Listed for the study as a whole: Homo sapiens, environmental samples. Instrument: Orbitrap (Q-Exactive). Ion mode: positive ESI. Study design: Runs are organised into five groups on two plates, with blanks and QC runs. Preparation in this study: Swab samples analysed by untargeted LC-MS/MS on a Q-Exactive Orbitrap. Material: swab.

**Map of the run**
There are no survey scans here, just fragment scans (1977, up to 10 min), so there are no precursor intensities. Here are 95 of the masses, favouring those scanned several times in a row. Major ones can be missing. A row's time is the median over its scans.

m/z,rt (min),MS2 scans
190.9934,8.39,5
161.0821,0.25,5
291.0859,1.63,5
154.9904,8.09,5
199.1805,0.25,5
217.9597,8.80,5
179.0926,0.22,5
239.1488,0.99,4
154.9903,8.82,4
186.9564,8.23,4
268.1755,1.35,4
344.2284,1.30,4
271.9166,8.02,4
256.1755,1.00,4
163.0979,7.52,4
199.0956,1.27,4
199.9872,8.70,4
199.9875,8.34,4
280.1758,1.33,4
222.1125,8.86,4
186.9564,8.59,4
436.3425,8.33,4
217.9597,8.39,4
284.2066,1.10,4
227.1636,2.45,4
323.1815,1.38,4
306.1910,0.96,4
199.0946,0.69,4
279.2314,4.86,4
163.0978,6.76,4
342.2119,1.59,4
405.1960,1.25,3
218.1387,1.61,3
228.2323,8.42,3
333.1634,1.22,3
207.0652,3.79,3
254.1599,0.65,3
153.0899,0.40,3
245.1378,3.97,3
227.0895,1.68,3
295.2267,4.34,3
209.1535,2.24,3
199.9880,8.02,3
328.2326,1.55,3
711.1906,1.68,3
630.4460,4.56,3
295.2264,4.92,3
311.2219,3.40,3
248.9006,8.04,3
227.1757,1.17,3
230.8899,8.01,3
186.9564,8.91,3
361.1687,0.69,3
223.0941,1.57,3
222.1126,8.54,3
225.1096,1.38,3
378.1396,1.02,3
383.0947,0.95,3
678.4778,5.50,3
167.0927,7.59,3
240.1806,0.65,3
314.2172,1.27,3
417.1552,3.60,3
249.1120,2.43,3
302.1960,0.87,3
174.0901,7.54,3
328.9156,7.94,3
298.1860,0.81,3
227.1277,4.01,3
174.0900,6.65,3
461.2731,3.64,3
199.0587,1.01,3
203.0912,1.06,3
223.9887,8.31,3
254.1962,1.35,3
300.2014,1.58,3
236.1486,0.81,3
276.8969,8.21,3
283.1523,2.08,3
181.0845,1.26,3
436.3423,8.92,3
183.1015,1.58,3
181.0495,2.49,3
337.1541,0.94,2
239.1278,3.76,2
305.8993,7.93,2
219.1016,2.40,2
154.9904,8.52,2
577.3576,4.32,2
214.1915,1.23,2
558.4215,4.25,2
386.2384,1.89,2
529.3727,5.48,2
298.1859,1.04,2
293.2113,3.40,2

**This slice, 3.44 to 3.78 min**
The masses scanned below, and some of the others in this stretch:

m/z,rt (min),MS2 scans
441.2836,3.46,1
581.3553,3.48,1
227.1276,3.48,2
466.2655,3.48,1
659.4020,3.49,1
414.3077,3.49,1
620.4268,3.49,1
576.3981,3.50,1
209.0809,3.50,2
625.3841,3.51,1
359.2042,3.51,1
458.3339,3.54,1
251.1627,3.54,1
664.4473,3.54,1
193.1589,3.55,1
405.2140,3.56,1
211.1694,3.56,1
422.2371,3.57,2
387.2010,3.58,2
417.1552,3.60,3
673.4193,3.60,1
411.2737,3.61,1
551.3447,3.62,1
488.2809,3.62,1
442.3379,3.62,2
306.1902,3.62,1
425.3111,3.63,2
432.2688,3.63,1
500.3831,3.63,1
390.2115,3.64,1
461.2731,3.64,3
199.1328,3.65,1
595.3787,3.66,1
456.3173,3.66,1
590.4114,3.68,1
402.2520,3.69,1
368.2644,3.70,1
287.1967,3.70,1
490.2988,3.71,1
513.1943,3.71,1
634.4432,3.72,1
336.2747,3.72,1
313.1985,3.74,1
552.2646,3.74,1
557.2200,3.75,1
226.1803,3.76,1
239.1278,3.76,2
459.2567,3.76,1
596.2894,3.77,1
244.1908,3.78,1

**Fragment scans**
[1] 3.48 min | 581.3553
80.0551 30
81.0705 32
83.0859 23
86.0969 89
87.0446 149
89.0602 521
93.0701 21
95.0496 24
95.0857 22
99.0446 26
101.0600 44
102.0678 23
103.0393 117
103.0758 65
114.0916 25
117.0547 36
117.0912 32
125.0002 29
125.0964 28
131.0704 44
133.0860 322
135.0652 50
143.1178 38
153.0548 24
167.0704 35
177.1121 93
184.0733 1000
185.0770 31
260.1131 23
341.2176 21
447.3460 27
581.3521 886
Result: Fragments with one fitting formula: 103.0758 C5H11O2+, 103.0393 C4H7O3+, 89.0602 C4H9O2+, 87.0446 C4H7O2+, 86.0969 C5H12N+. Commonly read as 89.0602 (polyethylene glycol unit), though other structures fit.

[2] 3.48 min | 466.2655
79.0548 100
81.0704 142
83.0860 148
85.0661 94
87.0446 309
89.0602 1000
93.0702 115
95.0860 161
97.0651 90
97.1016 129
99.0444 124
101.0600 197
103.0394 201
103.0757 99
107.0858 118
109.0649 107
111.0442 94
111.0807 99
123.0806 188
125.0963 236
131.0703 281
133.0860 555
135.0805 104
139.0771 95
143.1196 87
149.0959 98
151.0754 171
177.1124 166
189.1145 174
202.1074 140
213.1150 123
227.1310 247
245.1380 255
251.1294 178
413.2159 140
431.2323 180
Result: Tentative composition C21H40NO10+. This scan alone may not settle the call. Confidence 0.70.
Annotated peaks:
- 251.1294 C14H19O4+
- 245.1380 C12H21O5+
- 227.1310 C15H17NO+•
- 213.1150 C14H15NO+•
- 202.1074 C9H16NO4+
- 189.1145 C12H15NO+•
- 151.0754 C9H11O2+
- 149.0959 C10H13O+
- 135.0805 C9H11O+
- 131.0703 C6H11O3+
- 125.0963 C8H13O+
- 123.0806 C8H11O+
- 111.0807 C7H11O+
- 111.0442 C6H7O2+
- 109.0649 C7H9O+
- 107.0858 C8H11+
- 103.0757 C5H11O2+
- 103.0394 C4H7O3+
- 101.0600 C5H9O2+
- 99.0444 C5H7O2+
- 97.1016 C7H13+
- 97.0651 C6H9O+
- 95.0860 C7H11+
- 93.0702 C7H9+
- 89.0602 C4H9O2+
- 87.0446 C4H7O2+
- 83.0860 C6H11+
- 81.0704 C6H9+
- 79.0548 C6H7+

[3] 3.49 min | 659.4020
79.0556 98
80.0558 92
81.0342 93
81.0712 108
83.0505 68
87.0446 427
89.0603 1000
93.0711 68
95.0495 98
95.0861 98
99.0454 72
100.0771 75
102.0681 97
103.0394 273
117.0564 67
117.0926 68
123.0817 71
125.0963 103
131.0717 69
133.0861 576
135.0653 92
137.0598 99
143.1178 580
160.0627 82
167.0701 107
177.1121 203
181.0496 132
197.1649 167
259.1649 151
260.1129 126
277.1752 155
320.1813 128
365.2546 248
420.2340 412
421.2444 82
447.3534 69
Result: Fragments with one fitting formula: 125.0963 C8H13O+, 103.0394 C4H7O3+, 95.0861 C7H11+, 95.0495 C6H7O+, 89.0603 C4H9O2+, 87.0446 C4H7O2+, 81.0342 C5H5O+. Commonly read as 89.0603 (polyethylene glycol unit), though other structures fit.

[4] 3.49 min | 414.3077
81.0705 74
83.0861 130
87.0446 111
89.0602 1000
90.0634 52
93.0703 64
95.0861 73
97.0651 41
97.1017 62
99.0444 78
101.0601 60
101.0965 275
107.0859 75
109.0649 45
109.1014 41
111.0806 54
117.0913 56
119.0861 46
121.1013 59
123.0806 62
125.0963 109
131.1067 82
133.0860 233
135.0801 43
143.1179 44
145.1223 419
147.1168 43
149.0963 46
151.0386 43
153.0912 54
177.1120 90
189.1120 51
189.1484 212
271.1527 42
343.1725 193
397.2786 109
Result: Likely formula C19H40O8 ([M+NH4]+, ion C19H44NO8+). Confidence 0.95. Likely class: Organooxygen compounds.
Annotated peaks:
- 189.1484 C10H21O3+
- 189.1120 C9H17O4+
- 153.0912 C9H13O2+
- 151.0386 C8H7O3+
- 149.0963 C10H13O+
- 147.1168 C11H15+
- 145.1223 C8H17O2+
- 135.0801 C9H11O+
- 131.1067 C7H15O2+
- 125.0963 C8H13O+
- 123.0806 C8H11O+
- 121.1013 C9H13+
- 119.0861 C9H11+
- 117.0913 C6H13O2+
- 111.0806 C7H11O+
- 109.1014 C8H13+
- 109.0649 C7H9O+
- 107.0859 C8H11+
- 101.0965 C6H13O+
- 101.0601 C5H9O2+
- 99.0444 C5H7O2+
- 97.1017 C7H13+
- 97.0651 C6H9O+
- 95.0861 C7H11+
- 93.0703 C7H9+
- 89.0602 C4H9O2+
- 87.0446 C4H7O2+
- 83.0861 C6H11+
- 81.0705 C6H9+
Ranked candidates for C19H40O8 [M+NH4]+:
- CCCCOCCOCCOCCOCCOCCOCCOCCOC, p=10%
- none of these, p=90%

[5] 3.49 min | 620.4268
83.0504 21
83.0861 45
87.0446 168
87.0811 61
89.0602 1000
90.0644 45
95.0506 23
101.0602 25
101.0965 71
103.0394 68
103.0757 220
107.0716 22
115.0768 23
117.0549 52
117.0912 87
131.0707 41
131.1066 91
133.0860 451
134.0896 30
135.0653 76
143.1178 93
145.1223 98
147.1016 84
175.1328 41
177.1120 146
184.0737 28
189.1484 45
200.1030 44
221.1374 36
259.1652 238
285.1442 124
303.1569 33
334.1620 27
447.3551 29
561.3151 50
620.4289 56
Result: Fragments with one fitting formula: 117.0912 C6H13O2+, 117.0549 C5H9O3+, 103.0757 C5H11O2+, 103.0394 C4H7O3+, 101.0965 C6H13O+, 89.0602 C4H9O2+, 87.0811 C5H11O+, 87.0446 C4H7O2+. Commonly read as 89.0602 (polyethylene glycol unit), though other structures fit. Tentative formulas, best first: C34H58N3O7+ 0.11.

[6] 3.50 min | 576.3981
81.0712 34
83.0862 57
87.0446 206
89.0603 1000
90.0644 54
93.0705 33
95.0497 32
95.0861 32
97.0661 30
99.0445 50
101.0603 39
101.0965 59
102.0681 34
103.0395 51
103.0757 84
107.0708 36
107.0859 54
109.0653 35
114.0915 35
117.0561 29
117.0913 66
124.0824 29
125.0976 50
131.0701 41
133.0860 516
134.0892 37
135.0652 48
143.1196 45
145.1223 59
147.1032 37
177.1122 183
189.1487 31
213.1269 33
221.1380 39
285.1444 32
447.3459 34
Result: Tentative composition C26H58NO12+. Confidence 0.51.
Annotated peaks:
- 145.1223 C8H17O2+
- 135.0652 C5H11O4+
- 131.0701 C6H11O3+
- 117.0913 C6H13O2+
- 107.0859 C8H11+
- 103.0757 C5H11O2+
- 103.0395 C4H7O3+
- 101.0965 C6H13O+
- 99.0445 C5H7O2+
- 89.0603 C4H9O2+
- 87.0446 C4H7O2+
- 83.0862 C6H11+

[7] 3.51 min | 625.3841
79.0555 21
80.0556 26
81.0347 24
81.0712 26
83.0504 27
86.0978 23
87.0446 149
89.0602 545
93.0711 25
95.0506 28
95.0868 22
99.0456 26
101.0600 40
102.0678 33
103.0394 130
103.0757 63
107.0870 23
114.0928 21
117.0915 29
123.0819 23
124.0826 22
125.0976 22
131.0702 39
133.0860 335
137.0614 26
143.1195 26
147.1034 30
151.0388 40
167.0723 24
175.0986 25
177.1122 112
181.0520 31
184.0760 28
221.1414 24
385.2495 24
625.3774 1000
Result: Fragments with one fitting formula: 117.0915 C6H13O2+, 103.0757 C5H11O2+, 103.0394 C4H7O3+, 101.0600 C5H9O2+, 89.0602 C4H9O2+, 87.0446 C4H7O2+. Commonly read as 89.0602 (polyethylene glycol unit), though other structures fit.

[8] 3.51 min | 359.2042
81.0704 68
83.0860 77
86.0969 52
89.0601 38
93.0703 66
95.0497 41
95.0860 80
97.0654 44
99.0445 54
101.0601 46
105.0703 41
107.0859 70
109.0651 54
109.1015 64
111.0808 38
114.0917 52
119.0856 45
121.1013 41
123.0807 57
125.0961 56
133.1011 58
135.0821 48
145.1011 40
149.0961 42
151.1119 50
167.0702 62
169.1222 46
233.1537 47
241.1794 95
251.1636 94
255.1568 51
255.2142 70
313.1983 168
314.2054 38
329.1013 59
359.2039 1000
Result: Tentative composition C14H27N6O5+. This ion alone may not settle the call. Confidence 0.71.
Annotated peaks:
- 359.2039 C14H27N6O5+ (precursor)
- 314.2054 C13H26N6O3+•
- 313.1983 C13H25N6O3+
- 255.1568 C10H19N6O2+
- 251.1636 C13H21N3O2+•
- 233.1537 C13H19N3O+•
- 169.1222 C10H17O2+
- 167.0702 C9H11O3+
- 151.1119 C10H15O+
- 149.0961 C10H13O+
- 125.0961 C8H13O+
- 123.0807 C8H11O+
- 121.1013 C9H13+
- 119.0856 C9H11+
- 114.0917 C6H12NO+
- 111.0808 C7H11O+
- 109.1015 C8H13+
- 109.0651 C7H9O+
- 107.0859 C8H11+
- 105.0703 C8H9+
- 101.0601 C5H9O2+
- 99.0445 C5H7O2+
- 97.0654 C6H9O+
- 95.0860 C7H11+
- 95.0497 C6H7O+
- 93.0703 C7H9+
- 89.0601 C4H9O2+
- 86.0969 C5H12N+
- 83.0860 C6H11+
- 81.0704 C6H9+

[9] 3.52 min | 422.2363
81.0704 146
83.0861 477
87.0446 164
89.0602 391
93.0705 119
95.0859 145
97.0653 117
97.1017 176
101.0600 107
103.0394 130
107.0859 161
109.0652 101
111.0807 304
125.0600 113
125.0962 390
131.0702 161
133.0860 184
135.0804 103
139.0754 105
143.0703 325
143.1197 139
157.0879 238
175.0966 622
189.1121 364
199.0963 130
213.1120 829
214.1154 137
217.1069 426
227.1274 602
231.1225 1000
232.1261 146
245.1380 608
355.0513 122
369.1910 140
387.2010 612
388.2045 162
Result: Tentative composition C19H36NO9+.
Annotated peaks:
- 387.2010 C19H31O8+
- 369.1910 C19H29O7+
- 245.1380 C12H21O5+
- 231.1225 C11H19O5+
- 227.1274 C12H19O4+
- 217.1069 C10H17O5+
- 213.1120 C11H17O4+
- 199.0963 C10H15O4+
- 189.1121 C9H17O4+
- 175.0966 C8H15O4+
- 143.0703 C7H11O3+
- 139.0754 C8H11O2+
- 135.0804 C9H11O+
- 131.0702 C6H11O3+
- 125.0962 C8H13O+
- 125.0600 C7H9O2+
- 111.0807 C7H11O+
- 109.0652 C7H9O+
- 107.0859 C8H11+
- 103.0394 C4H7O3+
- 101.0600 C5H9O2+
- 97.1017 C7H13+
- 97.0653 C6H9O+
- 95.0859 C7H11+
- 93.0705 C7H9+
- 89.0602 C4H9O2+
- 87.0446 C4H7O2+
- 83.0861 C6H11+
- 81.0704 C6H9+

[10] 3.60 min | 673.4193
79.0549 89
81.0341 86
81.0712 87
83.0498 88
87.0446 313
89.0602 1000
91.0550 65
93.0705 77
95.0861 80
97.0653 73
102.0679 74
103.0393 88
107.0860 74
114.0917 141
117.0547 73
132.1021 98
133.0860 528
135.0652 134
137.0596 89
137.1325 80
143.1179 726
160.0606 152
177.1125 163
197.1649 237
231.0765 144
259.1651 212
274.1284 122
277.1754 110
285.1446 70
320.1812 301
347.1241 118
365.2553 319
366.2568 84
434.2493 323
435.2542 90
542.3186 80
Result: Fragments with one fitting formula: 137.1325 C10H17+, 132.1021 C6H14NO2+, 117.0547 C5H9O3+, 114.0917 C6H12NO+, 107.0860 C8H11+, 103.0393 C4H7O3+, 97.0653 C6H9O+, 95.0861 C7H11+, 93.0705 C7H9+, 91.0550 C7H7+, 89.0602 C4H9O2+, 87.0446 C4H7O2+, 83.0498 C5H7O+, 81.0341 C5H5O+, 79.0549 C6H7+. Commonly read as 89.0602 (polyethylene glycol unit), though other structures fit.

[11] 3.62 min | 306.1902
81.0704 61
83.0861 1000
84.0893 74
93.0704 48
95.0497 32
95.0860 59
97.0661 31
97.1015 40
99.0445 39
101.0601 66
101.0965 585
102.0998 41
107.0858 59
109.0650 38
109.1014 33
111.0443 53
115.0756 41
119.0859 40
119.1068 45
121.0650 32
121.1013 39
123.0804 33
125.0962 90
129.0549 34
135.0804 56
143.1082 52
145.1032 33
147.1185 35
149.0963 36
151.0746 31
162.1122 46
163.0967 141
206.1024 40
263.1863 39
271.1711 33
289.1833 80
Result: The ion is C14H28NO6+. Confidence 0.94.
Annotated peaks:
- 163.0967 C7H15O4+
- 162.1122 C7H16NO3+
- 135.0804 C9H11O+
- 125.0962 C8H13O+
- 119.1068 C6H15O2+
- 119.0859 C9H11+
- 115.0756 C6H11O2+
- 111.0443 C6H7O2+
- 107.0858 C8H11+
- 101.0965 C6H13O+
- 101.0601 C5H9O2+
- 97.1015 C7H13+
- 95.0860 C7H11+
- 93.0704 C7H9+
- 83.0861 C6H11+
- 81.0704 C6H9+

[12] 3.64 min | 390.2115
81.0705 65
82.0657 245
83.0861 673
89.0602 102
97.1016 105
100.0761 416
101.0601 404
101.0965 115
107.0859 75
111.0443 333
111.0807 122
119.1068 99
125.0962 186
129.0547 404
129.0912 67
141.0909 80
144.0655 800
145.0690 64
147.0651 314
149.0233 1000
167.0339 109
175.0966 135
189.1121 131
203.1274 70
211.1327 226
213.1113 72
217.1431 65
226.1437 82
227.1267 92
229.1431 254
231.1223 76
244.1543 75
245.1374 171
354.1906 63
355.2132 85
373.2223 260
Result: Likely formula C18H31NO8 ([M+H]+, ion C18H32NO8+). Confidence 0.80.
Annotated peaks:
- 354.1906 C18H28NO6+
- 244.1543 C12H22NO4+
- 231.1223 C11H19O5+
- 229.1431 C12H21O4+
- 226.1437 C12H20NO3+
- 217.1431 C11H21O4+
- 211.1327 C12H19O3+
- 203.1274 C10H19O4+
- 189.1121 C9H17O4+
- 175.0966 C8H15O4+
- 167.0339 C8H7O4+
- 149.0233 C8H5O3+
- 147.0651 C6H11O4+
- 144.0655 C6H10NO3+
- 141.0909 C8H13O2+
- 129.0912 C7H13O2+
- 129.0547 C6H9O3+
- 125.0962 C8H13O+
- 119.1068 C6H15O2+
- 111.0807 C7H11O+
- 111.0443 C6H7O2+
- 107.0859 C8H11+
- 101.0965 C6H13O+
- 101.0601 C5H9O2+
- 100.0761 C5H10NO+
- 97.1016 C7H13+
- 89.0602 C4H9O2+
- 83.0861 C6H11+
- 82.0657 C5H8N+
- 81.0705 C6H9+

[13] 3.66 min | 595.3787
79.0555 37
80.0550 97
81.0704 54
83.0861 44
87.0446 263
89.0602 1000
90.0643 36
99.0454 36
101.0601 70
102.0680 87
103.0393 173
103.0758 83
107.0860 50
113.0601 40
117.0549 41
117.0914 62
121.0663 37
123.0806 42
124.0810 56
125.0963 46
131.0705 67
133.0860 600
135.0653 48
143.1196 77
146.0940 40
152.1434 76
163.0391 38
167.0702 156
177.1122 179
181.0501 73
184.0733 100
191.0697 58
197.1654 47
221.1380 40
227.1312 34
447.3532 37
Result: Fragments with one fitting formula: 152.1434 C10H18N+, 131.0705 C6H11O3+, 117.0914 C6H13O2+, 103.0758 C5H11O2+, 103.0393 C4H7O3+, 101.0601 C5H9O2+, 89.0602 C4H9O2+, 87.0446 C4H7O2+, 81.0704 C6H9+. Commonly read as 89.0602 (polyethylene glycol unit), though other structures fit.

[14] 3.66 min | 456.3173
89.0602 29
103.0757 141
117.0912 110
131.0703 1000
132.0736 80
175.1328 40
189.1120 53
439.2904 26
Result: Likely formula C21H42O9 ([M+NH4]+, ion C21H46NO9+). Confidence 0.98. Likely class: Organooxygen compounds.
Annotated peaks:
- 189.1120 C9H17O4+
- 175.1328 C9H19O3+
- 131.0703 C6H11O3+
- 117.0912 C6H13O2+
- 103.0757 C5H11O2+
Ranked candidates for C21H42O9 [M+NH4]+:
- CC(O)COC(C)COC(C)COC(C)COC(C)COC(C)COC(C)C(=O)O (in silico), p=19%
- CC(O)COC(C)COC(C)COC(C)COC(C)COC(C)COCCC(=O)O, p=8%
- none of these, p=73%

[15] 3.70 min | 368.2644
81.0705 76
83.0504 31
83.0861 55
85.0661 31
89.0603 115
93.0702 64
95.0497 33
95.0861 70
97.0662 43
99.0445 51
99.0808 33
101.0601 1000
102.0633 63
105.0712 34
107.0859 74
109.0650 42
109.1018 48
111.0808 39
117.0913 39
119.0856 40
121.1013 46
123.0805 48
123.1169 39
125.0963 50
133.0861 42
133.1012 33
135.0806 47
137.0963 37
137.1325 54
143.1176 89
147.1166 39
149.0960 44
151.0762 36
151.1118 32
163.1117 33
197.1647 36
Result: Tentative composition C17H38NO7+. This ion alone may not settle the call. Confidence 0.90.
Annotated peaks:
- 149.0960 C10H13O+
- 137.1325 C10H17+
- 135.0806 C9H11O+
- 125.0963 C8H13O+
- 123.0805 C8H11O+
- 121.1013 C9H13+
- 119.0856 C9H11+
- 109.1018 C8H13+
- 109.0650 C7H9O+
- 107.0859 C8H11+
- 101.0601 C5H9O2+
- 99.0445 C5H7O2+
- 95.0861 C7H11+
- 93.0702 C7H9+
- 89.0603 C4H9O2+
- 83.0861 C6H11+
- 81.0705 C6H9+

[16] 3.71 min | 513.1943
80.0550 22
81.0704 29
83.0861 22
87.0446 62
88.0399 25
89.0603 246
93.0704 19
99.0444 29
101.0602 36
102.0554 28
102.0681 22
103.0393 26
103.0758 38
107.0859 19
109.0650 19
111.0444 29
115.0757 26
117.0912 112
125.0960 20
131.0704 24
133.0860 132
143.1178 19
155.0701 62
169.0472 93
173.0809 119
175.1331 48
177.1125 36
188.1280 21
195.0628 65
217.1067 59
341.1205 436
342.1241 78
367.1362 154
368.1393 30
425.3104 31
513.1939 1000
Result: Likely formula C22H34O12 ([M+Na]+, ion C22H34NaO12+). Confidence 0.93. Likely class: Carboxylic acids and derivatives.
Annotated peaks:
- 513.1939 C22H34NaO12+ (precursor)
- 367.1362 C16H24NaO8+
- 341.1205 C14H22NaO8+
- 217.1067 C10H17O5+
- 195.0628 C8H12NaO4+
- 175.1331 C9H19O3+
- 173.0809 C8H13O4+
- 169.0472 C6H10NaO4+
- 155.0701 C8H11O3+
- 131.0704 C6H11O3+
- 125.0960 C8H13O+
- 117.0912 C6H13O2+
- 115.0757 C6H11O2+
- 111.0444 C6H7O2+
- 109.0650 C7H9O+
- 107.0859 C8H11+
- 103.0758 C5H11O2+
- 103.0393 C4H7O3+
- 101.0602 C5H9O2+
- 99.0444 C5H7O2+
- 93.0704 C7H9+
- 89.0603 C4H9O2+
- 87.0446 C4H7O2+
- 83.0861 C6H11+
- 81.0704 C6H9+
Ranked candidates for C22H34O12 [M+Na]+:
- O=C(O)CCCCC(=O)OCCOC(=O)CCCCC(=O)OCCOC(=O)CCCCC(=O)O (in silico), p=13%
- none of these, p=87%

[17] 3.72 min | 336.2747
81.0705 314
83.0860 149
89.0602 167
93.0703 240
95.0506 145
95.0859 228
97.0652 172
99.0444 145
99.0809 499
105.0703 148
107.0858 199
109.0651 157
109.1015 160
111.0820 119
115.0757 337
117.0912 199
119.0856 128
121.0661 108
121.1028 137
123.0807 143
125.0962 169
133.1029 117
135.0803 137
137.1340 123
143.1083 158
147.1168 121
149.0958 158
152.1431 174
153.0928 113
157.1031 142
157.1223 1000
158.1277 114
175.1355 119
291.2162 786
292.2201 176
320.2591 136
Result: Tentative composition C17H38NO5+. This spectrum alone may not be enough to confirm it. Confidence 0.69.
Annotated peaks:
- 291.2162 C15H31O5+
- 175.1355 C12H17N+•
- 157.1223 C9H17O2+
- 152.1431 C10H18N+
- 149.0958 C10H13O+
- 147.1168 C11H15+
- 135.0803 C9H11O+
- 125.0962 C8H13O+
- 123.0807 C8H11O+
- 119.0856 C9H11+
- 117.0912 C6H13O2+
- 115.0757 C6H11O2+
- 109.1015 C8H13+
- 109.0651 C7H9O+
- 107.0858 C8H11+
- 105.0703 C8H9+
- 99.0809 C6H11O+
- 99.0444 C5H7O2+
- 97.0652 C6H9O+
- 95.0859 C7H11+
- 93.0703 C7H9+
- 83.0860 C6H11+
- 81.0705 C6H9+

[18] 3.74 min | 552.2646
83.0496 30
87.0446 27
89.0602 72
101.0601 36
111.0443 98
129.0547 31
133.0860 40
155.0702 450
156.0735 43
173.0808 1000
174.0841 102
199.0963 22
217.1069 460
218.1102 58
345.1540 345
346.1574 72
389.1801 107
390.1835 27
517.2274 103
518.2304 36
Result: Likely formula C24H38O13 ([M+NH4]+, ion C24H42NO13+). Confidence 0.97. Likely class: Carboxylic acids and derivatives.
Annotated peaks:
- 517.2274 C24H37O12+
- 389.1801 C18H29O9+
- 345.1540 C16H25O8+
- 217.1069 C10H17O5+
- 173.0808 C8H13O4+
- 155.0702 C8H11O3+
- 111.0443 C6H7O2+
- 89.0602 C4H9O2+
Ranked candidates for C24H38O13 [M+NH4]+:
- O=C(O)CCCCC(=O)OCCOC(=O)CCCCC(=O)OCCOC(=O)CCCCC(=O)OCCO (in silico), p=8%
- O=C(O)CCCCC(=O)OCCOCCOC(=O)CCCCC(=O)OCCOC(=O)CCCCC(=O)O (in silico), p=3%
- none of these, p=89%

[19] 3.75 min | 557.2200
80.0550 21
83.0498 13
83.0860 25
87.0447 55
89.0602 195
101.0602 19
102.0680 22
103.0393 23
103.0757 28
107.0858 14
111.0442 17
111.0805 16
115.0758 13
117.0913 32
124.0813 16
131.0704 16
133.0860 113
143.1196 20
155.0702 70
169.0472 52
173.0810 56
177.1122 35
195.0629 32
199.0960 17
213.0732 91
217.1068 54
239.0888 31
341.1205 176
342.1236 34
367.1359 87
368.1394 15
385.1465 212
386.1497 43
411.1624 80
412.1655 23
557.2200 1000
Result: Elutes with scan 18, and together they fit one molecule, C24H38O13, as [M+NH4]+ there and [M+Na]+ here. So this ion is probably C24H38NaO13+.
Annotated peaks:
- 557.2200 C24H38NaO13+ (precursor)
- 411.1624 C18H28NaO9+
- 385.1465 C16H26NaO9+
- 367.1359 C16H24NaO8+
- 341.1205 C14H22NaO8+
- 239.0888 C10H16NaO5+
- 217.1068 C10H17O5+
- 213.0732 C8H14NaO5+
- 199.0960 C10H15O4+
- 195.0629 C8H12NaO4+
- 173.0810 C8H13O4+
- 169.0472 C6H10NaO4+
- 155.0702 C8H11O3+
- 131.0704 C6H11O3+
- 117.0913 C6H13O2+
- 115.0758 C6H11O2+
- 111.0805 C7H11O+
- 111.0442 C6H7O2+
- 107.0858 C8H11+
- 103.0757 C5H11O2+
- 103.0393 C4H7O3+
- 101.0602 C5H9O2+
- 89.0602 C4H9O2+
- 87.0447 C4H7O2+
- 83.0860 C6H11+
- 83.0498 C5H7O+
Ranked candidates for C24H38O13 [M+Na]+:
- O=C(O)CCCCC(=O)OCCOC(=O)CCCCC(=O)OCCOC(=O)CCCCC(=O)OCCO (in silico), p=14%
- none of these, p=86%

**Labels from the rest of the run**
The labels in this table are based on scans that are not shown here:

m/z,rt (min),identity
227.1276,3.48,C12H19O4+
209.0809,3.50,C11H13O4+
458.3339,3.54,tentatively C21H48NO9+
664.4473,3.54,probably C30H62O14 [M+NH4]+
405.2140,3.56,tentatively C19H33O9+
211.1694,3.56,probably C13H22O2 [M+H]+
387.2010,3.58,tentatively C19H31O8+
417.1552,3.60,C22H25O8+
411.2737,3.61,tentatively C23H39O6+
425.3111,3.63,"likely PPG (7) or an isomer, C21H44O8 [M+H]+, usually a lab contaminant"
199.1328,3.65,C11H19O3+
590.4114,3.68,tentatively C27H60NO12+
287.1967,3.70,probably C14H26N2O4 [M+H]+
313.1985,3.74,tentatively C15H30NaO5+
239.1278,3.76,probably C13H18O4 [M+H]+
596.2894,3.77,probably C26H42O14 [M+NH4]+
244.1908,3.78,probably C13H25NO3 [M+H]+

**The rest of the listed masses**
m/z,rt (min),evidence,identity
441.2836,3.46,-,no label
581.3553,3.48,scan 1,no label
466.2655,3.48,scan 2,tentatively C21H40NO10+
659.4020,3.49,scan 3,no label
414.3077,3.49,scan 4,probably C19H40O8 [M+NH4]+
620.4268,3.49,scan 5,no label
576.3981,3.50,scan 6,tentatively C26H58NO12+
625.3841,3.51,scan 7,no label
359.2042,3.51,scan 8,tentatively C14H27N6O5+
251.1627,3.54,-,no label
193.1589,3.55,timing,probably [M+H-H2O]+ of the molecule that gives 211.1694 (C13H22O2)
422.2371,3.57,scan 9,tentatively C19H36NO9+
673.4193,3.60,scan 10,no label
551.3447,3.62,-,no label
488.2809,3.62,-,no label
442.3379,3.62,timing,"probably [M+NH4]+ of the molecule that gives 425.3111 (likely PPG (7) or an isomer), usually a lab contaminant"
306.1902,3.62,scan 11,C14H28NO6+
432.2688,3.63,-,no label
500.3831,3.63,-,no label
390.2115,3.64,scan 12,probably C18H31NO8 [M+H]+
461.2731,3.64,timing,probably [M+Na]+ of the molecule that gives 456.3173 (C21H42O9)
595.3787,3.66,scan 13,no label
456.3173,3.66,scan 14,probably C21H42O9 [M+NH4]+
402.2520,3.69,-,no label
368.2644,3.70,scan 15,tentatively C17H38NO7+
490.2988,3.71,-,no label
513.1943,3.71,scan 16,probably C22H34O12 [M+Na]+
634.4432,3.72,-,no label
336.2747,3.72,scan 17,tentatively C17H38NO5+
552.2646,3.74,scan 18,probably C24H38O13 [M+NH4]+
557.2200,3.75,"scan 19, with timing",probably [M+Na]+ of the molecule that gives 552.2646 (C24H38O13)
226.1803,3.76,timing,probably [M+H-H2O]+ of the molecule that gives 244.1908 (C13H25NO3)
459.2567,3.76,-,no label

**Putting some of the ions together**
- At 3.56 min, 2 masses probably come from one molecule, C13H22O2: 211.1694 [M+H]+ and 193.1589 [M+H-H2O]+.
- At 3.63 min, 2 masses probably come from one molecule, likely PPG (7) or an isomer (C21H44O8), usually a lab contaminant: 425.3111 [M+H]+ and 442.3379 [M+NH4]+.
- At 3.66 min, 2 masses probably come from one molecule, C21H42O9: 456.3173 [M+NH4]+ and 461.2731 [M+Na]+.
- At 3.74 min, 2 masses probably come from one molecule, C24H38O13: 552.2646 [M+NH4]+ and 557.2200 [M+Na]+.
- At 3.78 min, 2 masses probably come from one molecule, C13H25NO3: 244.1908 [M+H]+ and 226.1803 [M+H-H2O]+.